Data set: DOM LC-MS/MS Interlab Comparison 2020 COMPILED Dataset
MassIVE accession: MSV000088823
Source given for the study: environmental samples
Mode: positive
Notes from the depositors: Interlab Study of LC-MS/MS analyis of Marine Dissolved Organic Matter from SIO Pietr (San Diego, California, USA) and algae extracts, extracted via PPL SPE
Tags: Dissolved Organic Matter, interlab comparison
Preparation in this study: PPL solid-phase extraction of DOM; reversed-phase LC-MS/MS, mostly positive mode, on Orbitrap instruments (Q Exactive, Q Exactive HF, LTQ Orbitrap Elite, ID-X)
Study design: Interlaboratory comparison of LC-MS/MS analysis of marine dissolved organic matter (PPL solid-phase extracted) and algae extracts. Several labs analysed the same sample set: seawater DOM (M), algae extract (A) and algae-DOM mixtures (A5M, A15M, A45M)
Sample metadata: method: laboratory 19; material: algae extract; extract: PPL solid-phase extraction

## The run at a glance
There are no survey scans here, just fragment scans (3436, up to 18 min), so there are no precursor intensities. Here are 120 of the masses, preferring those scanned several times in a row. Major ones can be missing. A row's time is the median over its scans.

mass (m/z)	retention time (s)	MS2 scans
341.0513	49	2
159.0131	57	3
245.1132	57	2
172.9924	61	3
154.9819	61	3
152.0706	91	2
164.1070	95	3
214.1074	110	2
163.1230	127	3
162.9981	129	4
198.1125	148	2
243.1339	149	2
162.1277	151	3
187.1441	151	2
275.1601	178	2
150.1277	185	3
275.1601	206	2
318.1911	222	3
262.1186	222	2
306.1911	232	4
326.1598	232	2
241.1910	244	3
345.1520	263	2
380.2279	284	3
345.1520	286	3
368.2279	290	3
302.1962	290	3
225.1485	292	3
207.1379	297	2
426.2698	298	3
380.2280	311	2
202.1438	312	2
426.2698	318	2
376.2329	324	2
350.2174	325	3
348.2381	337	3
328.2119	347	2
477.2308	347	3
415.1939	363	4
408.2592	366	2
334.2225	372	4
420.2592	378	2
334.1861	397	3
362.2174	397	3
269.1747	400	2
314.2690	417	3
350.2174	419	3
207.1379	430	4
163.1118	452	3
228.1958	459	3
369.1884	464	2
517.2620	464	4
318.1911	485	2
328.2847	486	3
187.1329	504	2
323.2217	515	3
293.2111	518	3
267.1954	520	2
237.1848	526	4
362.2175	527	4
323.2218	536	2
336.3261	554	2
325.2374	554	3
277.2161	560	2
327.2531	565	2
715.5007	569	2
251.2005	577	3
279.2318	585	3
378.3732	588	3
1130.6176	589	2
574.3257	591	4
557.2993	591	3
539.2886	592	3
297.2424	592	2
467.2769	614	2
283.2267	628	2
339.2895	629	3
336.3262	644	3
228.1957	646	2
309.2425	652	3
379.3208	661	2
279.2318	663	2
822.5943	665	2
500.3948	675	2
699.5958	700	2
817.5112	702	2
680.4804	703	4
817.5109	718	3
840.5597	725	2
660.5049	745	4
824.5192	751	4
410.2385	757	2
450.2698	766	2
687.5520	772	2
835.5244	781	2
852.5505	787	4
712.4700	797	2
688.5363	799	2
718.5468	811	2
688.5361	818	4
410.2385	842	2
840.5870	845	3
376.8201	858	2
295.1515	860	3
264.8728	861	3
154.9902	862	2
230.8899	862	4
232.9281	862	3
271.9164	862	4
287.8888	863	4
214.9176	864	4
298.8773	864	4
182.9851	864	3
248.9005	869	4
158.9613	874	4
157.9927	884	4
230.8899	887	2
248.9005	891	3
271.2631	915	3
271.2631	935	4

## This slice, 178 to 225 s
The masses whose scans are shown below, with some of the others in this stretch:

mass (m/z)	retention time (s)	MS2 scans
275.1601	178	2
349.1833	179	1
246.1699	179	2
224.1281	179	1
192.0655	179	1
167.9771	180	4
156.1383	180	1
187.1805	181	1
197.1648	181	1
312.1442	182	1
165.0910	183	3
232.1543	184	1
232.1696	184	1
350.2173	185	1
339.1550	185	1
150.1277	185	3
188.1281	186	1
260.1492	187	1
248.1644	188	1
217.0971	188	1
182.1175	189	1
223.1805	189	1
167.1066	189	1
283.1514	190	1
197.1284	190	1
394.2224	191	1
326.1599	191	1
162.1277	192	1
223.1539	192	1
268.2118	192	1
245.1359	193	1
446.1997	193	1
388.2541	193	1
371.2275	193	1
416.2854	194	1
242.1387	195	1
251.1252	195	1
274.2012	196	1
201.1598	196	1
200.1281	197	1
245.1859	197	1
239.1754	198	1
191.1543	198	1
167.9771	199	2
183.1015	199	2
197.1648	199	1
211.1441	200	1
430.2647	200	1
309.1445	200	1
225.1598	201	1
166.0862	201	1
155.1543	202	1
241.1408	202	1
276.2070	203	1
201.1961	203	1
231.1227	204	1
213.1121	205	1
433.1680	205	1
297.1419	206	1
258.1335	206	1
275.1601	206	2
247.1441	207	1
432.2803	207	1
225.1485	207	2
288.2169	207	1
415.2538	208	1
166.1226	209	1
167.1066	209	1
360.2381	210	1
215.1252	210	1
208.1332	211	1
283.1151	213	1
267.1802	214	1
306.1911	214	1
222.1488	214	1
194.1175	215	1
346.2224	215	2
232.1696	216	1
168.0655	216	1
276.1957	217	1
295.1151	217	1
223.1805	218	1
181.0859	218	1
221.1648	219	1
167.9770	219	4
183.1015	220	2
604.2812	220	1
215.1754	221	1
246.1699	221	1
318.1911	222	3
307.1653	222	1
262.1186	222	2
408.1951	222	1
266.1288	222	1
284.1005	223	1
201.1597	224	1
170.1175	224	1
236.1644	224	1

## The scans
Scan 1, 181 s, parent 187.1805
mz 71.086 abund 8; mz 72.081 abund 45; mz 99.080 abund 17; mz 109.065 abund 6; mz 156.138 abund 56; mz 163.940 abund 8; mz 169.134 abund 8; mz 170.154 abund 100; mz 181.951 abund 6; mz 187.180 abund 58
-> Ion C10H23N2O+, likely [M+H]+ of C10H22N2O; structure open.
Peak formulas, by exact mass: 71.086 C5H11+; 72.081 C4H10N+; 99.080 C6H11O+ loss of C4H12N2; 156.138 C9H18NO+ loss of CH5N; 170.154 C10H20NO+ loss of NH3; 187.180 C10H23N2O+ (precursor)

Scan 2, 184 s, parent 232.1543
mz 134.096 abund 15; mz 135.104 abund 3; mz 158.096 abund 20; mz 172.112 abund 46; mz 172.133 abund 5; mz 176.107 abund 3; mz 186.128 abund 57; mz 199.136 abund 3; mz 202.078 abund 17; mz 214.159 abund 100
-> Ion formula C11H22NO4+; adduct and structure open. This scan alone may not settle the call.

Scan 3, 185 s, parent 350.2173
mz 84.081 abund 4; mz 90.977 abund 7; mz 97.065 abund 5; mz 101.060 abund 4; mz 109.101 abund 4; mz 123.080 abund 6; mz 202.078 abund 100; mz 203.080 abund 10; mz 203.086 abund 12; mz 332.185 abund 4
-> Tentative composition C16H32NO7+. This spectrum alone may not be enough to confirm it. Much of the strong signal is not assigned to this ion.

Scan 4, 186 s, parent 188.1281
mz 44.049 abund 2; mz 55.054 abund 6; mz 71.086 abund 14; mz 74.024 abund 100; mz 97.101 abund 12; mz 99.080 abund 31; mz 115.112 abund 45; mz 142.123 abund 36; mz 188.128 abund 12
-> [M+H]+ of C9H17NO3; best candidate, uncertain: 2-amino-4-oxononanoic acid, CCCCCC(=O)CC(N)C(=O)O. Class: Carboxylic acids and derivatives.
Peak formulas, by exact mass: 55.054 C4H7+; 71.086 C5H11+; 74.024 C2H4NO2+; 97.101 C7H13+ loss of C2H5NO3; 99.080 C6H11O+ loss of C3H7NO2; 115.112 C7H15O+ loss of C2H3NO2; 142.123 C8H16NO+ loss of CH2O2; 188.128 C9H18NO3+ (precursor)
Structure candidates for C9H17NO3 [M+H]+, most likely first: 2-amino-4-oxononanoic acid, CCCCCC(=O)CC(N)C(=O)O 70%; something else 30%

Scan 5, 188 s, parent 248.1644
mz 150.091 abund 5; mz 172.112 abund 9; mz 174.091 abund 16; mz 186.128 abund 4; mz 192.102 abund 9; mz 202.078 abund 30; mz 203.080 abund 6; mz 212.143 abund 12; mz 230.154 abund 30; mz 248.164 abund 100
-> Ion C15H22NO2+, likely [M+H]+ of C15H21NO2; structure open.
Peak formulas, by exact mass: 150.091 C9H12NO+ loss of C6H10O; 172.112 C12H14N+ loss of C3H8O2; 174.091 C11H12NO+ loss of C4H10O; 186.128 C13H16N+ loss of C2H6O2; 192.102 C11H14NO2+ loss of C4H8; 212.143 C15H18N+ loss of 2 H2O; 230.154 C15H20NO+ loss of H2O; 248.164 C15H22NO2+ (precursor)
Structure candidates for C15H21NO2 [M+H]+, most likely first: Cc1cccc(C(=O)C2CC(C)(C)OC2(C)C)n1 5%; Cc1ccnc(C(=O)C2CC(C)(C)OC2(C)C)c1 5%; something else 90%

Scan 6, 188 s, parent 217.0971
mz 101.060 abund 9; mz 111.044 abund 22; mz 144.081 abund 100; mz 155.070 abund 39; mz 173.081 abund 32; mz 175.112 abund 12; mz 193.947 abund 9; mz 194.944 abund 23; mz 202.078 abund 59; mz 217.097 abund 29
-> Fragments with one fitting formula: 144.081 C10H10N+, 111.044 C6H7O2+, 101.060 C5H9O2+.

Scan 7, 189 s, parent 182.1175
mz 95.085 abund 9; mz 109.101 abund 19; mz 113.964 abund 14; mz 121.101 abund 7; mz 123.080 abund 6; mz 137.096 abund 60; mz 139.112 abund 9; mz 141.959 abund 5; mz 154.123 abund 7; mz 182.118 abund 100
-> Ion C10H16NO2+, likely [M+H]+ of C10H15NO2; structure open.
Peak formulas, by exact mass: 95.085 C7H11+ loss of C3H5NO2; 109.101 C8H13+ loss of C2H3NO2; 139.112 C9H15O+ loss of HNCO; 154.123 C9H16NO+ loss of CO; 182.118 C10H16NO2+ (precursor)

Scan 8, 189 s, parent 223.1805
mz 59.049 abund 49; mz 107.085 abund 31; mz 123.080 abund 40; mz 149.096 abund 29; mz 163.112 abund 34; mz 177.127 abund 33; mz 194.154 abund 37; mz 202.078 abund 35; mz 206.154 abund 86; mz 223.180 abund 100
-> Ion C13H23N2O+, likely [M+H]+ of C13H22N2O; structure open.
Peak formulas, by exact mass: 59.049 C3H7O+; 107.085 C8H11+; 149.096 C10H13O+ loss of C3H10N2; 163.112 C11H15O+ loss of C2H8N2; 177.127 C12H17O+ loss of CH6N2; 194.154 C12H20NO+ loss of CH3N; 206.154 C13H20NO+ loss of NH3; 223.180 C13H23N2O+ (precursor)

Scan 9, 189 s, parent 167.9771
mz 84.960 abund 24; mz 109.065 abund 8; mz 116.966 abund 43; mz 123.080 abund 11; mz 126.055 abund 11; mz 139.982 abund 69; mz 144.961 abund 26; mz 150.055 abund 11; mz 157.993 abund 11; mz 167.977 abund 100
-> Losses from the precursor: CO to 139.982.

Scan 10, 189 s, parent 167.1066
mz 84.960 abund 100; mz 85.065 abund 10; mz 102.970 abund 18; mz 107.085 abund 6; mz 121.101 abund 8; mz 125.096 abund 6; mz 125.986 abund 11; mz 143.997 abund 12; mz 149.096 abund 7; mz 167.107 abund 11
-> Tentative composition C10H15O2+. Much of the strong signal is not assigned to this ion.

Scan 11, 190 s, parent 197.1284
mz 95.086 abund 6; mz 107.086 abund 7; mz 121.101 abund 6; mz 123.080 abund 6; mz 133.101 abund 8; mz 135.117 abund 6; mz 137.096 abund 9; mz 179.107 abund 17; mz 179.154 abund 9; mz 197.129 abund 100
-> Ion formula C10H17N2O2+; adduct and structure open.
Peak formulas, by exact mass: 95.086 C7H11+; 107.086 C8H11+ loss of C2H6N2O2; 197.129 C10H17N2O2+ (precursor)

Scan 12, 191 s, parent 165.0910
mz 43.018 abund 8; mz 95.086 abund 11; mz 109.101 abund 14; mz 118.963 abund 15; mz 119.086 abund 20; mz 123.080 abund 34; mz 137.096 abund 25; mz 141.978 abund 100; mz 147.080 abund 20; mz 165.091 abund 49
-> Ion formula C10H13O2+; adduct and structure open.
Peak formulas, by exact mass: 43.018 C2H3O+; 95.086 C7H11+ loss of C3H2O2; 109.101 C8H13+ loss of C2O2; 119.086 C9H11+ loss of CH2O2; 147.080 C10H11O+ loss of H2O; 165.091 C10H13O2+ (precursor)

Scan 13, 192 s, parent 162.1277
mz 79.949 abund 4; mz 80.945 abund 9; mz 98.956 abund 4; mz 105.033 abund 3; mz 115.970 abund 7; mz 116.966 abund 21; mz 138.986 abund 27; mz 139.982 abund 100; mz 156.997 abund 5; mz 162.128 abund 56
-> Likely inorganic or metal-containing ion.

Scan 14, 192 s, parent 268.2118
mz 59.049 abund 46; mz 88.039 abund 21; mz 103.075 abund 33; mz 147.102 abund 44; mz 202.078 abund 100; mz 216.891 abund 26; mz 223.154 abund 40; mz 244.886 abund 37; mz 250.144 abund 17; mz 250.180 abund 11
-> Tentative composition C12H30NO5+. This scan alone may not settle the call.

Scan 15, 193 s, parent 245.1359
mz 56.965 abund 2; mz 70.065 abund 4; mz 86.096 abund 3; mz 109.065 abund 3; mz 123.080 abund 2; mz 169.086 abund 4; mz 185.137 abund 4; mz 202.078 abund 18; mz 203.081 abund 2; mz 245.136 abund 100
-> Fragments with one fitting formula: 169.086 C9H13O3+, 86.096 C5H12N+, 70.065 C4H8N+. Possible markers: 86.096 (leucine or isoleucine immonium), 70.065 (proline immonium).

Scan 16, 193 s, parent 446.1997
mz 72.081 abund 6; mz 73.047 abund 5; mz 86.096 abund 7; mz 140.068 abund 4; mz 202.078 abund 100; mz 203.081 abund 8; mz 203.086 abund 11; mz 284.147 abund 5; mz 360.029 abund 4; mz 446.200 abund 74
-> Ion C18H33NNaO10+, likely [M+Na]+ of C18H33NO10; structure open. This ion alone may not settle the call.
Peak formulas, by exact mass: 72.081 C4H10N+; 86.096 C5H12N+; 203.086 C16H11+; 284.147 C12H23NNaO5+; 446.200 C18H33NNaO10+ (precursor)

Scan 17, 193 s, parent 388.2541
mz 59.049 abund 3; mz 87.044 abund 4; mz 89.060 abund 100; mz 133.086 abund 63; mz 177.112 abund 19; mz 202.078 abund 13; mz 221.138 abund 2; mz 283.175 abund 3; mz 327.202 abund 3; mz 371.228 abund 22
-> [M+NH4]+ of C16H34O9, probably Octaethylene glycol, OCCOCCOCCOCCOCCOCCOCCOCCO.
Peak formulas, by exact mass: 89.060 C4H9O2+; 133.086 C6H13O3+; 177.112 C8H17O4+; 371.228 C16H35O9+ loss of NH3
Structure candidates for C16H34O9 [M+NH4]+, most likely first: Octaethylene glycol, OCCOCCOCCOCCOCCOCCOCCOCCO 90%; something else 10%

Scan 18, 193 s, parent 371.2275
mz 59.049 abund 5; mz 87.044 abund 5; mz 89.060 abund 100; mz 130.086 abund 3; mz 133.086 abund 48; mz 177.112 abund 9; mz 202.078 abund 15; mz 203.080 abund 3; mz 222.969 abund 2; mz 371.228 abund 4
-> Appears at about the same time as scan 17, and together they fit one molecule, C16H34O9, as [M+NH4]+ there and [M+H]+ here. [M+H]+ of C16H34O9, probably Octaethylene glycol, OCCOCCOCCOCCOCCOCCOCCOCCO. Class: Organooxygen compounds.
Peak formulas, by exact mass: 59.049 C3H7O+; 87.044 C4H7O2+; 89.060 C4H9O2+; 133.086 C6H13O3+; 177.112 C8H17O4+; 371.228 C16H35O9+ (precursor)
Structure candidates for C16H34O9 [M+H]+, most likely first: Octaethylene glycol, OCCOCCOCCOCCOCCOCCOCCOCCO 90%; something else 10%

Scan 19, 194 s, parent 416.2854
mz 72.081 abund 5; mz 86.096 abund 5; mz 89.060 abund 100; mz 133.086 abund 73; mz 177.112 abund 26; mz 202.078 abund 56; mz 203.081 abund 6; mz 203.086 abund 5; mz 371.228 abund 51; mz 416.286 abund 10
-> Ion C18H42NO9+, likely [M+NH4]+ of C18H38O9; structure open.
Peak formulas, by exact mass: 89.060 C4H9O2+; 133.086 C6H13O3+; 177.112 C8H17O4+; 371.228 C16H35O9+ loss of C2H7N; 416.286 C18H42NO9+ (precursor)
Structure candidates for C18H38O9 [M+NH4]+, most likely first: 3,6,9,12,15,18,21,24-octaoxahexacosan-1-ol, CCOCCOCCOCCOCCOCCOCCOCCOCCO 41%; something else 59%

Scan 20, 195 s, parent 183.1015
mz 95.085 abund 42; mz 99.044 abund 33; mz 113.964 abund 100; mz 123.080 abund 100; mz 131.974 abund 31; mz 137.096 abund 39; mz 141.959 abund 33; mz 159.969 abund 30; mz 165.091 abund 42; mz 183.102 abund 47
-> Ion C10H15O3+, likely [M+H]+ of C10H14O3; structure open.
Peak formulas, by exact mass: 95.085 C7H11+ loss of C3H4O3; 99.044 C5H7O2+ loss of C5H8O; 165.091 C10H13O2+ loss of H2O; 183.102 C10H15O3+ (precursor)

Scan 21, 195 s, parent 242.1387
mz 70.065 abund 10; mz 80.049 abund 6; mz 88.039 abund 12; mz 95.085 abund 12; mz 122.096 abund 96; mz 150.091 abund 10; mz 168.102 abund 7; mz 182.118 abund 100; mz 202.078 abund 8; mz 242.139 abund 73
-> [M+H]+ of C12H19NO4; best candidate, uncertain: C=C(C)C1CNC(C(=O)OC)C1CC(=O)OC.
Peak formulas, by exact mass: 70.065 C4H8N+; 80.049 C5H6N+; 88.039 C3H6NO2+; 95.085 C7H11+; 122.096 C8H12N+; 150.091 C9H12NO+ loss of C3H8O3; 168.102 C9H14NO2+ loss of C3H6O2; 182.118 C10H16NO2+ loss of C2H4O2; 242.139 C12H20NO4+ (precursor)
Structure candidates for C12H19NO4 [M+H]+, most likely first: C=C(C)C1CNC(C(=O)OC)C1CC(=O)OC 51%; something else 49%

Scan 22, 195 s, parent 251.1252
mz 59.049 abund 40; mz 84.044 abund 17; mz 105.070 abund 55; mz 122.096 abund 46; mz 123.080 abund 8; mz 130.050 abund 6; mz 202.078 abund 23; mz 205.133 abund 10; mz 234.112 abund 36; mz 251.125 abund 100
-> Tentative composition C12H20NaO4+. This spectrum alone may not be enough to confirm it.

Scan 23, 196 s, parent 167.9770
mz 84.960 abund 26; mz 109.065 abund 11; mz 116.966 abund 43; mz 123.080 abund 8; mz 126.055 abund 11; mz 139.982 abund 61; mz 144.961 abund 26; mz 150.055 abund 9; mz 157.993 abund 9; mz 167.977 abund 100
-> Losses from the precursor: CO to 139.982.

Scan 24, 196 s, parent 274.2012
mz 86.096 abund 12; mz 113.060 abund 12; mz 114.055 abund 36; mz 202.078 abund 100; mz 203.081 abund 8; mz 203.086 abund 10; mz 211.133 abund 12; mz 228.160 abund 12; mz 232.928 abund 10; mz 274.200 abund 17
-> Ion C14H28NO4+, likely [M+H]+ of C14H27NO4; structure open.

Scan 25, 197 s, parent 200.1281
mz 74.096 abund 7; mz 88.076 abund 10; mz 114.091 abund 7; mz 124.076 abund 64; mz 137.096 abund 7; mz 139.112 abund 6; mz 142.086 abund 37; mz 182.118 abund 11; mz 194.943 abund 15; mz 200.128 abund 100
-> Ion formula C10H18NO3+; adduct and structure open.
Peak formulas, by exact mass: 74.096 C4H12N+; 88.076 C4H10NO+; 114.091 C6H12NO+ loss of C4H6O2; 124.076 C7H10NO+ loss of C3H8O2; 139.112 C9H15O+ loss of CH3NO2; 142.086 C7H12NO2+ loss of C3H6O; 182.118 C10H16NO2+ loss of H2O; 200.128 C10H18NO3+ (precursor)

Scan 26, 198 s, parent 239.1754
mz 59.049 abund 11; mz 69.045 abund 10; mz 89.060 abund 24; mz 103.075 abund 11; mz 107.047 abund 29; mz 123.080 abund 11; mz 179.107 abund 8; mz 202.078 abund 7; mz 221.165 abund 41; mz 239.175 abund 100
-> Tentative composition C13H23N2O2+.
Peak formulas, by exact mass: 59.049 C3H7O+; 69.045 C3H5N2+; 103.075 C5H11O2+; 179.107 C11H15O2+ loss of C2H8N2; 221.165 C13H21N2O+ loss of H2O; 239.175 C13H23N2O2+ (precursor)

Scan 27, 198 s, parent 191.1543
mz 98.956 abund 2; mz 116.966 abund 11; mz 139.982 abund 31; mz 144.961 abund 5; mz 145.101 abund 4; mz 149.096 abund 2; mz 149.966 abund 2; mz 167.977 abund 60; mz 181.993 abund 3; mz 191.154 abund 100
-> Ion formula C12H19N2+; adduct and structure open. This ion alone may not settle the call. Much of the strong signal is not assigned to this ion.

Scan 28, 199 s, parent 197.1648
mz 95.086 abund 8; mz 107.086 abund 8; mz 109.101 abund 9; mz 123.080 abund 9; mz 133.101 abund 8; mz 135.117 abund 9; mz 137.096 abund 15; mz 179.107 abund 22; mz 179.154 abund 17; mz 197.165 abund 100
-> Tentative composition C11H21N2O+.
Peak formulas, by exact mass: 95.086 C7H11+; 107.086 C8H11+ loss of C3H10N2O; 109.101 C8H13+ loss of C3H8N2O; 133.101 C10H13+; 135.117 C10H15+ loss of CH6N2O; 179.154 C11H19N2+ loss of H2O; 197.165 C11H21N2O+ (precursor)

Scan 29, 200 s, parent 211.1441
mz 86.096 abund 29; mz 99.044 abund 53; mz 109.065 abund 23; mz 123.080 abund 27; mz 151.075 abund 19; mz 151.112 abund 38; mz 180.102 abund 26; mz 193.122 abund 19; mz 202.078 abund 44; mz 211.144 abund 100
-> Ion formula C11H19N2O2+; adduct and structure open.
Peak formulas, by exact mass: 86.096 C5H12N+; 99.044 C5H7O2+; 109.065 C7H9O+; 151.075 C9H11O2+ loss of C2H8N2; 151.112 C10H15O+ loss of CH4N2O; 180.102 C10H14NO2+ loss of CH5N; 211.144 C11H19N2O2+ (precursor)

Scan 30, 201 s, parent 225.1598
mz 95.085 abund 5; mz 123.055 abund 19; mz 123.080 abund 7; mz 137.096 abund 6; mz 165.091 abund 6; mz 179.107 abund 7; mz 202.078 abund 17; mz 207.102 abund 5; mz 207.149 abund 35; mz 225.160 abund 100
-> Ion C12H21N2O2+, likely [M+H]+ of C12H20N2O2; structure open.
Peak formulas, by exact mass: 95.085 C7H11+; 123.055 C6H7N2O+; 165.091 C10H13O2+ loss of C2H8N2; 179.107 C11H15O2+ loss of CH6N2; 207.149 C12H19N2O+ loss of H2O; 225.160 C12H21N2O2+ (precursor)

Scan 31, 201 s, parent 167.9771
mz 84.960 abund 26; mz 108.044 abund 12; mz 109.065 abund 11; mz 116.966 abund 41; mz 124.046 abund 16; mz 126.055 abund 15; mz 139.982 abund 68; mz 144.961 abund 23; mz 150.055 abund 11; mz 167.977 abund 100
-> Losses from the precursor: CO to 139.982.

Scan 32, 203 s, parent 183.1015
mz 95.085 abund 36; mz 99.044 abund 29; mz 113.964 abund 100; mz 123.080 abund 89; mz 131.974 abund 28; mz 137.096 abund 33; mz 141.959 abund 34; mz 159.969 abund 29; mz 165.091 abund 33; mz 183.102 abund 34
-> Ion C10H15O3+, likely [M+H]+ of C10H14O3; structure open.
Peak formulas, by exact mass: 95.085 C7H11+ loss of C3H4O3; 99.044 C5H7O2+ loss of C5H8O; 165.091 C10H13O2+ loss of H2O; 183.102 C10H15O3+ (precursor)

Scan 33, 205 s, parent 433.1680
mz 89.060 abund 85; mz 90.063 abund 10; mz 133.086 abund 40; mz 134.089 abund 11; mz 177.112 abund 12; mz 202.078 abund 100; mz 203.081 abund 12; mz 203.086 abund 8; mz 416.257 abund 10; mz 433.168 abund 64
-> Ion C17H30NaO11+, likely [M+Na]+ of C17H30O11; structure open. This ion alone may not settle the call.
Peak formulas, by exact mass: 89.060 C4H9O2+; 133.086 C6H13O3+; 177.112 C8H17O4+; 203.086 C16H11+; 433.168 C17H30NaO11+ (precursor)

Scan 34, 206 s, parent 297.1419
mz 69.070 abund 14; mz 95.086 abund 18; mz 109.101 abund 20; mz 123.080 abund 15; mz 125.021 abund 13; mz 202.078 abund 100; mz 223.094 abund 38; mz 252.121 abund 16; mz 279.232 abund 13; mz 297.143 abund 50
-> Ion C12H22N2NaO5+, likely [M+Na]+ of C12H22N2O5; structure open. This scan alone may not settle the call.
Peak formulas, by exact mass: 69.070 C5H9+; 95.086 C7H11+; 109.101 C8H13+; 125.021 C4H6NaO3+; 223.094 C10H16NaO4+ loss of C2H6N2O; 252.121 C11H19NNaO4+ loss of CH3NO; 297.143 C12H22N2NaO5+ (precursor)

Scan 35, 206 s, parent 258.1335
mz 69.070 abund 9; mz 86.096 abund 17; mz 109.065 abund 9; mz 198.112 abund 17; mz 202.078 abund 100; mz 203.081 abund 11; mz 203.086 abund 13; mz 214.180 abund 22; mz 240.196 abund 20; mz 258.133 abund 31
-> Tentative composition C12H20NO5+.

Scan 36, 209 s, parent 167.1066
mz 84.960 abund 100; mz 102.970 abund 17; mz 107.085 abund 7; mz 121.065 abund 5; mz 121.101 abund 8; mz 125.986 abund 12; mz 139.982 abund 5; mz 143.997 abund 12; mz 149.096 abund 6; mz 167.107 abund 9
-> Tentative composition C10H15O2+. Much of the strong signal is not assigned to this ion.

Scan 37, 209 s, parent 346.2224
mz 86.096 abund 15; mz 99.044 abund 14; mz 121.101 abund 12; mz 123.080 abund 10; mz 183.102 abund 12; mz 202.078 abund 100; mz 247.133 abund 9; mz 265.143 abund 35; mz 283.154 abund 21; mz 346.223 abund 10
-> Ion C17H32NO6+, likely [M+NH4]+ of C17H28O6; structure open. This scan alone may not settle the call.
Peak formulas, by exact mass: 99.044 C5H7O2+; 183.102 C10H15O3+; 247.133 C15H19O3+; 265.143 C15H21O4+; 283.154 C15H23O5+; 346.223 C17H32NO6+ (precursor)

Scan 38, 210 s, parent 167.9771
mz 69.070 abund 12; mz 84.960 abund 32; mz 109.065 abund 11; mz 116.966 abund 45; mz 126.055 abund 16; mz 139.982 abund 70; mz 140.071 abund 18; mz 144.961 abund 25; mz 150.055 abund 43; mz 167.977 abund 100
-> Losses from the precursor: CO to 139.982.

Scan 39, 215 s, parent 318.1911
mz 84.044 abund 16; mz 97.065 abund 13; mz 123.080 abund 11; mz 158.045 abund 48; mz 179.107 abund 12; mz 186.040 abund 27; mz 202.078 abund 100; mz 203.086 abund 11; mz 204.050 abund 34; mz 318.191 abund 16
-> Tentative composition C15H28NO6+. This spectrum alone may not be enough to confirm it.

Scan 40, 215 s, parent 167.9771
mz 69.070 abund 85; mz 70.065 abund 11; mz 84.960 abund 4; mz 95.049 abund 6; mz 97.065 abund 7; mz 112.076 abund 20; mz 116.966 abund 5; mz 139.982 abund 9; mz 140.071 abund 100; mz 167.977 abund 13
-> No annotation.

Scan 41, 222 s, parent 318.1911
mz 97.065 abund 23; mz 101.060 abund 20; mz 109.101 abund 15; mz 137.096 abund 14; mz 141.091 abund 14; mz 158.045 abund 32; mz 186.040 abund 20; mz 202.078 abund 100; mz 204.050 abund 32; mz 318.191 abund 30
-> Tentative composition C15H28NO6+. This spectrum alone may not be enough to confirm it.
Peak formulas, by exact mass: 97.065 C6H9O+; 101.060 C5H9O2+; 109.101 C8H13+; 141.091 C8H13O2+; 158.045 C6H8NO4+; 204.050 C7H10NO6+; 318.191 C15H28NO6+ (precursor)

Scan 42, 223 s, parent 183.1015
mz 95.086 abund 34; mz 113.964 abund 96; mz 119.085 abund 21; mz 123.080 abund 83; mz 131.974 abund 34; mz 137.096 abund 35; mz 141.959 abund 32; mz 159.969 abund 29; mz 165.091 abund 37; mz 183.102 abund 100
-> Ion C10H15O3+, likely [M+H]+ of C10H14O3; structure open.
Peak formulas, by exact mass: 95.086 C7H11+ loss of C3H4O3; 119.085 C9H11+ loss of CH2O2 + H2O; 165.091 C10H13O2+ loss of H2O; 183.102 C10H15O3+ (precursor)

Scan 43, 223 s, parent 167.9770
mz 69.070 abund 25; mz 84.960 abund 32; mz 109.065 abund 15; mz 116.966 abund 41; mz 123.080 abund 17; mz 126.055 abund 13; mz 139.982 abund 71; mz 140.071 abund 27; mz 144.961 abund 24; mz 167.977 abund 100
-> Losses from the precursor: CO to 139.982.

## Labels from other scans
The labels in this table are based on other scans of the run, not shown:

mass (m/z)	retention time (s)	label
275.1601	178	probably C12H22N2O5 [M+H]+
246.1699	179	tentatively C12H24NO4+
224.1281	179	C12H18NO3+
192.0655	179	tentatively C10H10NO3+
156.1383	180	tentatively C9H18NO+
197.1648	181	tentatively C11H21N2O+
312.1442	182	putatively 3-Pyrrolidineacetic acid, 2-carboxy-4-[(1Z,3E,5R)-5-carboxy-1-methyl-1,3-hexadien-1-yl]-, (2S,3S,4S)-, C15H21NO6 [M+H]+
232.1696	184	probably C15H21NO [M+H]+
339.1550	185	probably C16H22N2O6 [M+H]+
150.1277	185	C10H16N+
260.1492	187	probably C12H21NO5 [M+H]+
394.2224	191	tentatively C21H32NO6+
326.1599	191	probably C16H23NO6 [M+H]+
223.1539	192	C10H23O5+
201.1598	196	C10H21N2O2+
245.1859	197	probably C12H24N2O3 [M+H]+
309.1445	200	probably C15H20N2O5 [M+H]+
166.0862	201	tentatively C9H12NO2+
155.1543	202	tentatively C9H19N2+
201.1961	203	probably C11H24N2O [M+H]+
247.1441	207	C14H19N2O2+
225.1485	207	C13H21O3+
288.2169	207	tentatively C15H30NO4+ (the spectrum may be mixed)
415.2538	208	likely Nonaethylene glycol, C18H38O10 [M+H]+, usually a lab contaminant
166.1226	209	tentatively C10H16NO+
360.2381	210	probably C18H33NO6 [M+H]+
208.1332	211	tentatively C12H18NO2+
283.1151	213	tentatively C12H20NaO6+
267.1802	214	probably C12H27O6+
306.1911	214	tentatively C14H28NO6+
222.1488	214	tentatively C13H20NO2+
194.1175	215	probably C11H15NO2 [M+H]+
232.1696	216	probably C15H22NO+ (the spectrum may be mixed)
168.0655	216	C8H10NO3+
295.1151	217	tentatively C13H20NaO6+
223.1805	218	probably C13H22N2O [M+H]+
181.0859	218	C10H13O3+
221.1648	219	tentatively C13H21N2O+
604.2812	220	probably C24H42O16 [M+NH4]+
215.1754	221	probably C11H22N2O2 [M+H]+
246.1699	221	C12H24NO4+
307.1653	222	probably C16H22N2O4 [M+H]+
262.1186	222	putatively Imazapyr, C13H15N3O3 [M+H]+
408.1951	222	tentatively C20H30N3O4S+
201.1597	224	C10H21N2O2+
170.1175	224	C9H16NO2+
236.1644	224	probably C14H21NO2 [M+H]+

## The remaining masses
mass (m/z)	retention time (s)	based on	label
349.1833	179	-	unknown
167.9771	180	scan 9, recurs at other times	unknown (perhaps background, or a peak's tail)
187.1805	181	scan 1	probably C10H22N2O [M+H]+
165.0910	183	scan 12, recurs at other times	C10H13O2+ (perhaps background, or a peak's tail)
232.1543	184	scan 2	probably C11H22NO4+
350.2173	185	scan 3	tentatively C16H32NO7+ (the spectrum may be mixed)
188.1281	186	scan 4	tentatively 2-amino-4-oxononanoic acid, C9H17NO3 [M+H]+
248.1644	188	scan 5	probably C15H21NO2 [M+H]+
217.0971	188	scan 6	unknown
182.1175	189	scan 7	probably C10H15NO2 [M+H]+
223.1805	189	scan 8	probably C13H22N2O [M+H]+
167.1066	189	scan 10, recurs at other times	tentatively C10H15O2+ (the spectrum may be mixed) (perhaps background, or a peak's tail)
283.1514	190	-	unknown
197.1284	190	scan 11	C10H17N2O2+
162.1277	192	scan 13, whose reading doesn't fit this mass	unknown
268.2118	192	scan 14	tentatively C12H30NO5+
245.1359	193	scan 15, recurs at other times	unknown (perhaps background, or a peak's tail)
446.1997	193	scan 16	probably C18H33NO10 [M+Na]+
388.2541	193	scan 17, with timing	probably [M+NH4]+ of the molecule that gives 371.2275 (likely Octaethylene glycol), usually a lab contaminant
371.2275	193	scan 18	likely Octaethylene glycol, C16H34O9 [M+H]+, usually a lab contaminant
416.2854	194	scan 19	probably C18H38O9 [M+NH4]+, in a PEG-type series, so probably a contaminant
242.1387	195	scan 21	tentatively C=C(C)C1CNC(C(=O)OC)C1CC(=O)OC, C12H19NO4 [M+H]+
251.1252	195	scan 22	tentatively C12H20NaO4+
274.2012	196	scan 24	probably C14H27NO4 [M+H]+
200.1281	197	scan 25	C10H18NO3+
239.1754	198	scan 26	tentatively C13H23N2O2+
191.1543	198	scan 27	probably C12H19N2+ (the spectrum may be mixed)
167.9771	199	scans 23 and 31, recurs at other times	unknown (perhaps background, or a peak's tail)
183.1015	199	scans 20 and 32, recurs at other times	probably C10H14O3 [M+H]+ (perhaps background, or a peak's tail)
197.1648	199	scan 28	tentatively C11H21N2O+
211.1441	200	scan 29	C11H19N2O2+
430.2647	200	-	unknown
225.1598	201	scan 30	probably C12H20N2O2 [M+H]+
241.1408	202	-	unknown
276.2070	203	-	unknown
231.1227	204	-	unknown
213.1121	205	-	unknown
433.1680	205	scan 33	probably C17H30O11 [M+Na]+
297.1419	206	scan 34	probably C12H22N2O5 [M+Na]+
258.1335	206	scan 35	tentatively C12H20NO5+
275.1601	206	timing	probably [M+H]+ of the molecule that gives 297.1419 (C12H22N2O5)
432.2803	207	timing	probably [M+NH4]+ of the molecule that gives 415.2538 (likely Nonaethylene glycol), usually a lab contaminant
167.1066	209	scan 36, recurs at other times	tentatively C10H15O2+ (the spectrum may be mixed) (perhaps background, or a peak's tail)
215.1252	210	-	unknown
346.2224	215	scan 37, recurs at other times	probably C17H28O6 [M+NH4]+ (perhaps background, or a peak's tail)
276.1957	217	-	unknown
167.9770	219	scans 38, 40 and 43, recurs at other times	unknown (perhaps background, or a peak's tail)
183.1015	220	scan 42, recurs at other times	probably C10H14O3 [M+H]+ (perhaps background, or a peak's tail)
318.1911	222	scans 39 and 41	tentatively C15H28NO6+
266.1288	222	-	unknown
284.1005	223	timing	probably [M+Na]+ of the molecule that gives 262.1186 (putatively Imazapyr)

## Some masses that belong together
- At 193 s, 2 masses probably come from one molecule, likely Octaethylene glycol (C16H34O9), usually a lab contaminant: 371.2275 [M+H]+ and 388.2541 [M+NH4]+.
- At 206 s, 2 masses probably come from one molecule, C12H22N2O5: 297.1419 [M+Na]+ and 275.1601 [M+H]+.
- At 208 s, 2 masses probably come from one molecule, likely Nonaethylene glycol (C18H38O10), usually a lab contaminant: 415.2538 [M+H]+ and 432.2803 [M+NH4]+.
- At 222 s, 2 masses probably come from one molecule, putatively Imazapyr (C13H15N3O3): 262.1186 [M+H]+ and 284.1005 [M+Na]+.